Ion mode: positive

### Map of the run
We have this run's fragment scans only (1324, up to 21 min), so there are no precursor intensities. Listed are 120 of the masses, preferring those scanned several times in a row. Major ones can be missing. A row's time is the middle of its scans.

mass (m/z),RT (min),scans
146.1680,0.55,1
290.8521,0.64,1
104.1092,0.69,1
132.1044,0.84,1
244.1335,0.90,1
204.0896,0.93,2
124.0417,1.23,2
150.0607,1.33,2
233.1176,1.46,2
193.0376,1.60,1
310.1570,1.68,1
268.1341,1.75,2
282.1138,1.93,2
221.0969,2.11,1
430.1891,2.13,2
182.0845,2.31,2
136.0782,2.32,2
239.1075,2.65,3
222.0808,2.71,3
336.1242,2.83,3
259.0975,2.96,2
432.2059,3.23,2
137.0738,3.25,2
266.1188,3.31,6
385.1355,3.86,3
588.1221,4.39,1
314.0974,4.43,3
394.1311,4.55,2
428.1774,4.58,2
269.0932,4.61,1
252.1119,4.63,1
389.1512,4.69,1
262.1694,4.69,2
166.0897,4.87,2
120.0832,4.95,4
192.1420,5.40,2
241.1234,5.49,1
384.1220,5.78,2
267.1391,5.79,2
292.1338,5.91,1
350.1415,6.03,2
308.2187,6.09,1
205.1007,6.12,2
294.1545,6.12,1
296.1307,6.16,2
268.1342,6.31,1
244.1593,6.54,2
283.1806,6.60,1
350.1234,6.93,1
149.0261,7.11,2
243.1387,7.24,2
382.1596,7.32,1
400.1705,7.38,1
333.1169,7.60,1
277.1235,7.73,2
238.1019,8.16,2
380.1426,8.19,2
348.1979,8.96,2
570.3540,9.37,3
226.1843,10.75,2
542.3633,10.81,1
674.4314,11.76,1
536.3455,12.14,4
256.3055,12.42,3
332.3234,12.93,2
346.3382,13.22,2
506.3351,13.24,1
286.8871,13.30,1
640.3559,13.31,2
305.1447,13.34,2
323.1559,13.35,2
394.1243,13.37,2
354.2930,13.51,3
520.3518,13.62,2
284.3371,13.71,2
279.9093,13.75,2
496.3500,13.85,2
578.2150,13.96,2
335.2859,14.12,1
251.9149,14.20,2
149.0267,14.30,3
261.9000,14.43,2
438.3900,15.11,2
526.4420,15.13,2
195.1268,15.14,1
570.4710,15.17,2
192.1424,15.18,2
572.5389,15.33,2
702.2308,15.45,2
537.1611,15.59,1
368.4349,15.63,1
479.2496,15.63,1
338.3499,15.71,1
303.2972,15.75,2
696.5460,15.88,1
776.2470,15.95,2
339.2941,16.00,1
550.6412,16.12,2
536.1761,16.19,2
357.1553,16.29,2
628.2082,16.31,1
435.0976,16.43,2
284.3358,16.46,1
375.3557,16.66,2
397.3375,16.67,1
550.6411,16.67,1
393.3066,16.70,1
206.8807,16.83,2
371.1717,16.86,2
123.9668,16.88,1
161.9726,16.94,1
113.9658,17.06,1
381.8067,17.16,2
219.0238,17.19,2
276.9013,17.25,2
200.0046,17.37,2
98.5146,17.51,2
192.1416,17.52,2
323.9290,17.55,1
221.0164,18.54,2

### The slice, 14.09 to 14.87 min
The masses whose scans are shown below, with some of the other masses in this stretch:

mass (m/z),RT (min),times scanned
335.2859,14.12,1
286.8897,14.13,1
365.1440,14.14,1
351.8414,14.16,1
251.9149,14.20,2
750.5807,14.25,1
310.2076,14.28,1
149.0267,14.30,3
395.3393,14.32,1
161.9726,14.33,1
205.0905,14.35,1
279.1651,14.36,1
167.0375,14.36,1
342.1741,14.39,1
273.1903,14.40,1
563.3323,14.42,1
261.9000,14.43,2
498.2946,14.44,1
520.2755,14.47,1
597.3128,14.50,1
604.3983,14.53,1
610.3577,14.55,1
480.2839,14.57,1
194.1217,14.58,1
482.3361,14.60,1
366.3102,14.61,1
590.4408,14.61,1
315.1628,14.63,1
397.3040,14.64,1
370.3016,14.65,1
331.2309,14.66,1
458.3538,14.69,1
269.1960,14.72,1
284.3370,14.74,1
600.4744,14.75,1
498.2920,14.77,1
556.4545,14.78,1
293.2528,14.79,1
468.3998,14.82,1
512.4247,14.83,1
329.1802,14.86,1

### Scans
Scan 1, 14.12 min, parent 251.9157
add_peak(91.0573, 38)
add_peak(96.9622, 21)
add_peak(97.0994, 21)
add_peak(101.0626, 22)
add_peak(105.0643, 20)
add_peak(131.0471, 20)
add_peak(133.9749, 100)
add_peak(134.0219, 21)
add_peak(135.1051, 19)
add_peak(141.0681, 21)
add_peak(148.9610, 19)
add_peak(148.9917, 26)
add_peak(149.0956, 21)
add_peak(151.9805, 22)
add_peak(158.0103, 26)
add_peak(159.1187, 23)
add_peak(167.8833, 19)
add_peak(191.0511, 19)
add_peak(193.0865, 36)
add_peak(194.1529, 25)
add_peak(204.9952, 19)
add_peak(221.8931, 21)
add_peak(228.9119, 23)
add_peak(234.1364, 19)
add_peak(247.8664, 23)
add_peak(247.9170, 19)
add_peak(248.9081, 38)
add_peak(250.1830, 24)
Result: No formula scored well. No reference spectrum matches.

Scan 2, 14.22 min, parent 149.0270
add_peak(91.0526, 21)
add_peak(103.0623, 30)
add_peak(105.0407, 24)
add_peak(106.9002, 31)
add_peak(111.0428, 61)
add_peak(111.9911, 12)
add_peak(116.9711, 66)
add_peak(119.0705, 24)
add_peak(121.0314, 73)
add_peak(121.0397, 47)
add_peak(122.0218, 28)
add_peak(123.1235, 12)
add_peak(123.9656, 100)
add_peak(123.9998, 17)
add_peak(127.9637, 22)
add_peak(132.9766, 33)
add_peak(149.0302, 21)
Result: Tentative composition C5H9O3S+. This scan alone may not settle the call. Some main peaks are unassigned, so the spectrum may be mixed.

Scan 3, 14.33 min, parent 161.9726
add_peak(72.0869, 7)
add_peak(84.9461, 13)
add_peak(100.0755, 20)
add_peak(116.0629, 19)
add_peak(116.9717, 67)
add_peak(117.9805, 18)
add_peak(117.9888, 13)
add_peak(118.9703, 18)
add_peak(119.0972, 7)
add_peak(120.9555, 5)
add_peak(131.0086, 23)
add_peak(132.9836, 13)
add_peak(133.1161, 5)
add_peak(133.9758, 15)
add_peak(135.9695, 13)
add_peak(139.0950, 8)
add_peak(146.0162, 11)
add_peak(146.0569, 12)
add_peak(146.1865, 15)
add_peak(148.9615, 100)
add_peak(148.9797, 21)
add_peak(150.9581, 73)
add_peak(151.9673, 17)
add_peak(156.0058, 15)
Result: Mass differences fit CO to 133.9758, CO2 to 117.9805. No formula scored well. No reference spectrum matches.

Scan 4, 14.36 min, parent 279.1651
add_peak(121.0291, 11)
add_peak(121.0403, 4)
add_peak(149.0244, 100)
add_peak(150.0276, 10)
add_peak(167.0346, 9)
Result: Tentatively Dibutyl phthalate, CCCCOC(=O)c1ccccc1C(=O)OCCCC or a related isomer (C16H22O4, [M+H]+). Confidence 0.52. Likely class: Benzene and substituted derivatives.
Annotated peaks: 167.0346 C8H7O4+; 149.0244 C8H5O3+; 121.0291 C7H5O2+

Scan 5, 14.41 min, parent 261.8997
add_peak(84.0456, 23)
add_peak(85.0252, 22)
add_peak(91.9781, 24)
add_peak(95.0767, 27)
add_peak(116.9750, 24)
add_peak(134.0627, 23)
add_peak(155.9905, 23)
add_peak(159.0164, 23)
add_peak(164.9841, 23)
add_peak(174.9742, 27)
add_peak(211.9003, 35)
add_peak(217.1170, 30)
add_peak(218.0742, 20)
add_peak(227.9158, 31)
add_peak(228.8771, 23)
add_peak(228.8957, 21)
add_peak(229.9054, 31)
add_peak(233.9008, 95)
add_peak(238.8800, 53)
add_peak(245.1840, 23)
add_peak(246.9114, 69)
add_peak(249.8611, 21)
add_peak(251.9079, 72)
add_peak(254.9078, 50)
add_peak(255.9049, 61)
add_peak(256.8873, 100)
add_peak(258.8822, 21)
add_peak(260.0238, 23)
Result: Mass differences fit CO to 233.9008. No formula scored well. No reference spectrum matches.

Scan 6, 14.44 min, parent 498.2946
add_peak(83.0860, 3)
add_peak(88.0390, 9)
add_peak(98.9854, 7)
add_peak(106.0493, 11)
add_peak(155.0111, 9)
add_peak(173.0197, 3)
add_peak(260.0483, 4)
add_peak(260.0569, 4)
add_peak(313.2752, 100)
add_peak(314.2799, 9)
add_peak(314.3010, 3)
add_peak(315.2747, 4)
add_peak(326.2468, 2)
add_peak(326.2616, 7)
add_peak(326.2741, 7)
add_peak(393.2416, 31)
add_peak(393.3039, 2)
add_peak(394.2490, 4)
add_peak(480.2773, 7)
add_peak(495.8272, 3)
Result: Low-mass fragments fit 106.0493 C3H8NO3+, 88.0390 C3H6NO2+. No formula scored well. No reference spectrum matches.

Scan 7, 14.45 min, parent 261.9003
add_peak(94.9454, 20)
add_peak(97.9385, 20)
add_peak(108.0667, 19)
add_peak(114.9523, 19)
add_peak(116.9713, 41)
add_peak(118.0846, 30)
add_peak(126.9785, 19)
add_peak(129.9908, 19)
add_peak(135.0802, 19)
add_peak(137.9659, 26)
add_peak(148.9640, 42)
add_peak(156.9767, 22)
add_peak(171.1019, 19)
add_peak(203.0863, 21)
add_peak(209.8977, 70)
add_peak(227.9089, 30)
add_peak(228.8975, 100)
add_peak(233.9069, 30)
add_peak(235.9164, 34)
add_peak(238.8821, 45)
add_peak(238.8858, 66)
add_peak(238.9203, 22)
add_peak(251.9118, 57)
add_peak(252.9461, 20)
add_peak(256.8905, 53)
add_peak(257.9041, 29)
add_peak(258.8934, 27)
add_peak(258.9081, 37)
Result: Mass differences fit H2S to 227.9089. No formula scored well. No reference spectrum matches.

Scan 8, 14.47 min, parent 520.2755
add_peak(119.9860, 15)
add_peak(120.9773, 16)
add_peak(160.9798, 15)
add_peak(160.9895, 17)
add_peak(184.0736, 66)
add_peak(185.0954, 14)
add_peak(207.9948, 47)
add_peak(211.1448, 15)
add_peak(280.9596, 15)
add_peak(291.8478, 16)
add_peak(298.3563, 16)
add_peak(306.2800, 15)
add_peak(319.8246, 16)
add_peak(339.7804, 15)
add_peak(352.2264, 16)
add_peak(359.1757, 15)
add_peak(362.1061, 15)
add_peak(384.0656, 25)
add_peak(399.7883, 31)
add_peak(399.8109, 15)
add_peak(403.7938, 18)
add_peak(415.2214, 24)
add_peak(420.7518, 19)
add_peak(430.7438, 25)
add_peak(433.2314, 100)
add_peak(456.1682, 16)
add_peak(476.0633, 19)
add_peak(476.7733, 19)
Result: Tentative composition C22H44NNaO9P+. Another ion of the same compound would help confirm this.

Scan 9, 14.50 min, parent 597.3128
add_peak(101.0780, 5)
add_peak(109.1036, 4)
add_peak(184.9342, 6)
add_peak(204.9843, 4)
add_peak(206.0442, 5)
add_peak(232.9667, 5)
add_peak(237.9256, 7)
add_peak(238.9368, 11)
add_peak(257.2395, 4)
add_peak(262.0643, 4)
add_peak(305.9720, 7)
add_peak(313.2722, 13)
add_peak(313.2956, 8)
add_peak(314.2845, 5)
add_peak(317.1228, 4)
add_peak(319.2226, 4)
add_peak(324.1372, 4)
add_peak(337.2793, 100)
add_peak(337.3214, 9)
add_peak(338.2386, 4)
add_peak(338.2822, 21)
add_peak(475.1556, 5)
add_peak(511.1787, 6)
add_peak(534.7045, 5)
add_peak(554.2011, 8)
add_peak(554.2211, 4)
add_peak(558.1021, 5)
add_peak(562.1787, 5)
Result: Tentative composition C27H50O12P+. This scan alone may not settle the call.

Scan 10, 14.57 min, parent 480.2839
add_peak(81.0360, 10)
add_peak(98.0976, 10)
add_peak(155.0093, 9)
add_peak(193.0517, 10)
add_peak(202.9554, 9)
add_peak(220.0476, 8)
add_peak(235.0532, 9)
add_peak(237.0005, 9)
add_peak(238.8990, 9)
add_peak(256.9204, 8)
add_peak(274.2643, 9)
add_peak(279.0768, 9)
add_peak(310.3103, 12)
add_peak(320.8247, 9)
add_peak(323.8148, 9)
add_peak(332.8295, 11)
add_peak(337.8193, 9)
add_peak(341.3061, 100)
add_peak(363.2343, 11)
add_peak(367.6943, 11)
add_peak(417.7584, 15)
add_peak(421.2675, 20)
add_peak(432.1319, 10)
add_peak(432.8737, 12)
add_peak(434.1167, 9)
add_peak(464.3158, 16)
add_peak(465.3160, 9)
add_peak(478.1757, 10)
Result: Low-mass fragments fit 98.0976 C6H12N+. Ranked ion formulas (unconfirmed): C22H42NO10+, score 0.14. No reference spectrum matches.

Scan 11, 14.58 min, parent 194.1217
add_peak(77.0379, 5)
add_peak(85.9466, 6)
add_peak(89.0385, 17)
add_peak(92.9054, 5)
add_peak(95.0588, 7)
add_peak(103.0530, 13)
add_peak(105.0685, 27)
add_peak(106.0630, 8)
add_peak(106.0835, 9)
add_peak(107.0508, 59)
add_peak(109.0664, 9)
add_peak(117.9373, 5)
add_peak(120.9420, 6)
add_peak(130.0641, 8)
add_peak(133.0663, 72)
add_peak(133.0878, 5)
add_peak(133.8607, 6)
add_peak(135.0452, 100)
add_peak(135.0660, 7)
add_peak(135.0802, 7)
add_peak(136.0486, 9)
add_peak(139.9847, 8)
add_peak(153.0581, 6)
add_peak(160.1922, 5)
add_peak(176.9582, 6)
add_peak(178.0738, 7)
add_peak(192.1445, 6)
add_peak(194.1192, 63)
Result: Tentative composition C11H16NO2+. This scan alone may not settle the call. Confidence 0.75.
Annotated peaks: 194.1192 precursor; 135.0802 C9H11O+ (C2H5NO lost); 135.0452 C8H7O2+ (C3H9N lost); 133.0663 C9H9O+ (C2H7NO lost); 130.0641 C9H8N+; 109.0664 C7H9O+ (C4H7NO lost); 107.0508 C7H7O+ (C4H9NO lost); 105.0685 C8H9+ (C3H7NO2 lost); 103.0530 C8H7+ (C3H9NO2 lost); 89.0385 C7H5+; 77.0379 C6H5+

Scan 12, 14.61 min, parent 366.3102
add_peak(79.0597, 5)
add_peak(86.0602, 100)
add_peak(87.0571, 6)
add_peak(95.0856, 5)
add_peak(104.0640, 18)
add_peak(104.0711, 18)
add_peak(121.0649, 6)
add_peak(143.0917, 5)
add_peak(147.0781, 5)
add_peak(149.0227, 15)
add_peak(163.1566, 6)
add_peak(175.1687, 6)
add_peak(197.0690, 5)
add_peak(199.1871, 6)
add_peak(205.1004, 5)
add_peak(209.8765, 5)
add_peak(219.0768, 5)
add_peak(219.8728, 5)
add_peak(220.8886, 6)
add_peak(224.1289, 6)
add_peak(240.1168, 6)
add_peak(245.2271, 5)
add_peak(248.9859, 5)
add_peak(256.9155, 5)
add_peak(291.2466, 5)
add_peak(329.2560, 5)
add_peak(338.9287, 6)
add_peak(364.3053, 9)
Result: Low-mass fragments fit 163.1566 C6H19N4O+, 104.0711 C4H10NO2+, 87.0571 C3H7N2O+, 86.0602 C4H8NO+. No formula scored well. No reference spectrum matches.

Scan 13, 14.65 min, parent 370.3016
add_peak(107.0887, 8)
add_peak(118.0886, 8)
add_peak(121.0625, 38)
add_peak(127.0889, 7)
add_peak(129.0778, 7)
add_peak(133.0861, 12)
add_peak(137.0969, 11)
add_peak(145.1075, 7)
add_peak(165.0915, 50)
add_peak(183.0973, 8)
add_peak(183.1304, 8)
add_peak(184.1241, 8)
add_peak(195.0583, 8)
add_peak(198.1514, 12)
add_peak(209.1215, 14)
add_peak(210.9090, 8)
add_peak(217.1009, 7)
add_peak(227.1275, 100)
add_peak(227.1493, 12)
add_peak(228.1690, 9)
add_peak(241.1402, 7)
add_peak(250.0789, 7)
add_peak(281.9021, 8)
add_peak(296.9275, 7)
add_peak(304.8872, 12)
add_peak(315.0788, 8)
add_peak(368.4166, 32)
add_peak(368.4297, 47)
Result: Tentative composition C21H40NO4+. This spectrum alone may not be enough to confirm it. Confidence 0.55.
Annotated peaks: 227.1275 C12H19O4+; 198.1514 C11H20NO2+; 165.0915 C10H13O2+; 137.0969 C9H13O+

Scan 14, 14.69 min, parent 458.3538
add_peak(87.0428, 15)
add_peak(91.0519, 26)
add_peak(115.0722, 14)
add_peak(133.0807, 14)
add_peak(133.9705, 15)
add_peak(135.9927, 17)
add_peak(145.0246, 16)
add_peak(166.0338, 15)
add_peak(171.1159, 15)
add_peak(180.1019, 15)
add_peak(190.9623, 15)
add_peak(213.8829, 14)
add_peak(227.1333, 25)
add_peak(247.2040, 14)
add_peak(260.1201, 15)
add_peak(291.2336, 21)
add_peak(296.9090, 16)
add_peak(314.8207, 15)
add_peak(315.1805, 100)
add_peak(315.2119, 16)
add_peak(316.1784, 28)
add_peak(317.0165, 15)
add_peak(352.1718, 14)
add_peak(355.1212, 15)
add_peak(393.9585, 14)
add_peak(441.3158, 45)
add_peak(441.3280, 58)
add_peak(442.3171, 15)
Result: Low-mass fragments fit 87.0428 C4H7O2+. No formula scored well. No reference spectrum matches.

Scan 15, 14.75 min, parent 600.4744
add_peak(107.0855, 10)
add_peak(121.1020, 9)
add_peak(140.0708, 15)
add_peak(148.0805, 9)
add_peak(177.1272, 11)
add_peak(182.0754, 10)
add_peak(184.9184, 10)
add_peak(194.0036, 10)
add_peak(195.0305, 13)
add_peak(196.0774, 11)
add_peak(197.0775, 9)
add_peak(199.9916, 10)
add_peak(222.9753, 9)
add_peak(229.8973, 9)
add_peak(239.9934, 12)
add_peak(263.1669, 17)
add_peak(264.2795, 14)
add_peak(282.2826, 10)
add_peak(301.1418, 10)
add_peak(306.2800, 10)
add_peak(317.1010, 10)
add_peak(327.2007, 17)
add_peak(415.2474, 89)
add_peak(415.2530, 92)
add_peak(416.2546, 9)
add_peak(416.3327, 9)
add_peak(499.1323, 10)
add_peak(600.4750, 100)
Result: Tentative composition C30H66NO10+. This scan alone may not settle the call.

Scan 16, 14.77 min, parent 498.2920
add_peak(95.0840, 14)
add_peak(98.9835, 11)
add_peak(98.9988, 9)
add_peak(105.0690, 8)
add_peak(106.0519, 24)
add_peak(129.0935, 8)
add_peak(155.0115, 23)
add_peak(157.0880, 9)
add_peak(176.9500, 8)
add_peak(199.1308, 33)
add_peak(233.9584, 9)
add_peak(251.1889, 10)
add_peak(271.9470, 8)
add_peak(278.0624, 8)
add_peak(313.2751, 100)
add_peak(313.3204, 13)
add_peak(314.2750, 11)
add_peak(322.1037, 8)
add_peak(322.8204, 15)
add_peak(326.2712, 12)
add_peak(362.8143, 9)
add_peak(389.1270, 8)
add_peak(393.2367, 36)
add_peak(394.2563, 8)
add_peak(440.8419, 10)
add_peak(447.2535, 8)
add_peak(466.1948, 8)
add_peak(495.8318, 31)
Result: A weak lead: LPS 16:0, C22H44NO9P, [M+H]+. Confidence 0.63.
Annotated peaks: 326.2712 C19H36NO3+; 313.2751 C19H37O3+; 278.0624 C6H17NO9P+; 199.1308 C11H19O3+; 105.0690 C8H9+; 98.9835 H4O4P+; 95.0840 C7H11+

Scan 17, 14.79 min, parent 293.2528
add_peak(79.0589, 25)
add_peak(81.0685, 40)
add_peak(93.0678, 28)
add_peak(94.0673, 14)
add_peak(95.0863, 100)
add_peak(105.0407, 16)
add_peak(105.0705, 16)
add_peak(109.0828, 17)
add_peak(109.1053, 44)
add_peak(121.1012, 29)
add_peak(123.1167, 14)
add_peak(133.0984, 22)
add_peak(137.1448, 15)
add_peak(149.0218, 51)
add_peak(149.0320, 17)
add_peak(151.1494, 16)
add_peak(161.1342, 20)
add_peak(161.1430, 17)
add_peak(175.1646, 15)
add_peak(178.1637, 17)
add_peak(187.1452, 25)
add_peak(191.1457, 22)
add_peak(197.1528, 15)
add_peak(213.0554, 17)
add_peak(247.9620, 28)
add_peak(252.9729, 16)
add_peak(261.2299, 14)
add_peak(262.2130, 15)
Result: Tentative composition C19H33O2+. Some main peaks are unassigned, so the spectrum may be mixed.

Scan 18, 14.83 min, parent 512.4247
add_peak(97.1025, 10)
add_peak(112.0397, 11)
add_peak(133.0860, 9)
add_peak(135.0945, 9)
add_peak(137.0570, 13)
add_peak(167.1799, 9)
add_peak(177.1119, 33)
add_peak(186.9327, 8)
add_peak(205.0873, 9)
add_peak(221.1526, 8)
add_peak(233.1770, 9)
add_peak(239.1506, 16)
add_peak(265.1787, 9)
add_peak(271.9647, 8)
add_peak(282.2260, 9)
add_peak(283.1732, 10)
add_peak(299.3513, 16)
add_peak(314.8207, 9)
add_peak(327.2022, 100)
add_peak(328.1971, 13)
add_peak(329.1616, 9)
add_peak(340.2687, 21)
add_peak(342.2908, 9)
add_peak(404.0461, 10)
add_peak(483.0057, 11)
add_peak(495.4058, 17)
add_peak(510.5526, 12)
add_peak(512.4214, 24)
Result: Tentative composition C26H58NO8+. This scan alone may not settle the call. Confidence 0.70.
Annotated peaks: 512.4214 precursor; 328.1971 C13H30NO8+; 327.2022 C14H31O8+; 283.1732 C12H27O7+; 265.1787 C16H25O3+; 239.1506 C10H23O6+; 233.1770 C12H25O4+; 221.1526 C14H21O2+; 177.1119 C8H17O4+; 167.1799 C12H23+; 133.0860 C6H13O3+; 97.1025 C7H13+
Ranked candidates for C26H54O8 [M+NH4]+: 0.24 Dodecylheptaglycol, CCCCCCCCCCCCOCCOCCOCCOCCOCCOCCOCCO; 0.76 none of these

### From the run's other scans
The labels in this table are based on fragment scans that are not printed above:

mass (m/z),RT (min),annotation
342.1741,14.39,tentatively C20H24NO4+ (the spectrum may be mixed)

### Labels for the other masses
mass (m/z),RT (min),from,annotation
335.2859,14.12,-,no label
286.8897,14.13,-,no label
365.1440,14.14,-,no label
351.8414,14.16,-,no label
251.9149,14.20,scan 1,no label
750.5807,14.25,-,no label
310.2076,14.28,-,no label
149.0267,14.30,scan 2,tentatively C5H9O3S+ (the spectrum may be mixed)
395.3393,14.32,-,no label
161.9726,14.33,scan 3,no label
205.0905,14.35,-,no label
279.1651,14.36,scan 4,"tentatively Dibutyl phthalate or an isomer, C16H22O4 [M+H]+, usually a lab contaminant"
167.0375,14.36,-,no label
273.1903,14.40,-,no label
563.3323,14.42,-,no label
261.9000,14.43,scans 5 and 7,no label
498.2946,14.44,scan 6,no label
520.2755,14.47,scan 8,tentatively C22H44NNaO9P+
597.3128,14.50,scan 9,tentatively C27H50O12P+
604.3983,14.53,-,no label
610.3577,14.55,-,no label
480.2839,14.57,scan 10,no label
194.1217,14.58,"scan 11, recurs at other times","tentatively C11H16NO2+ (perhaps background, or a peak's tail)"
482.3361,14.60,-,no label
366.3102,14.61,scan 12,no label
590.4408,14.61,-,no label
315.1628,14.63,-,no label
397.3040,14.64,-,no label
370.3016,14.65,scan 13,tentatively C21H40NO4+
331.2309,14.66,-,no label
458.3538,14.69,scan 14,no label
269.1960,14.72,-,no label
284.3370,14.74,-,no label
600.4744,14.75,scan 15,tentatively C30H66NO10+
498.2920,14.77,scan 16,"tentatively LPS 16:0, C22H44NO9P [M+H]+"
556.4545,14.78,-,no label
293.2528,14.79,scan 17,tentatively C19H33O2+ (the spectrum may be mixed)
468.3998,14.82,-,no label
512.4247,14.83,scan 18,tentatively C26H58NO8+
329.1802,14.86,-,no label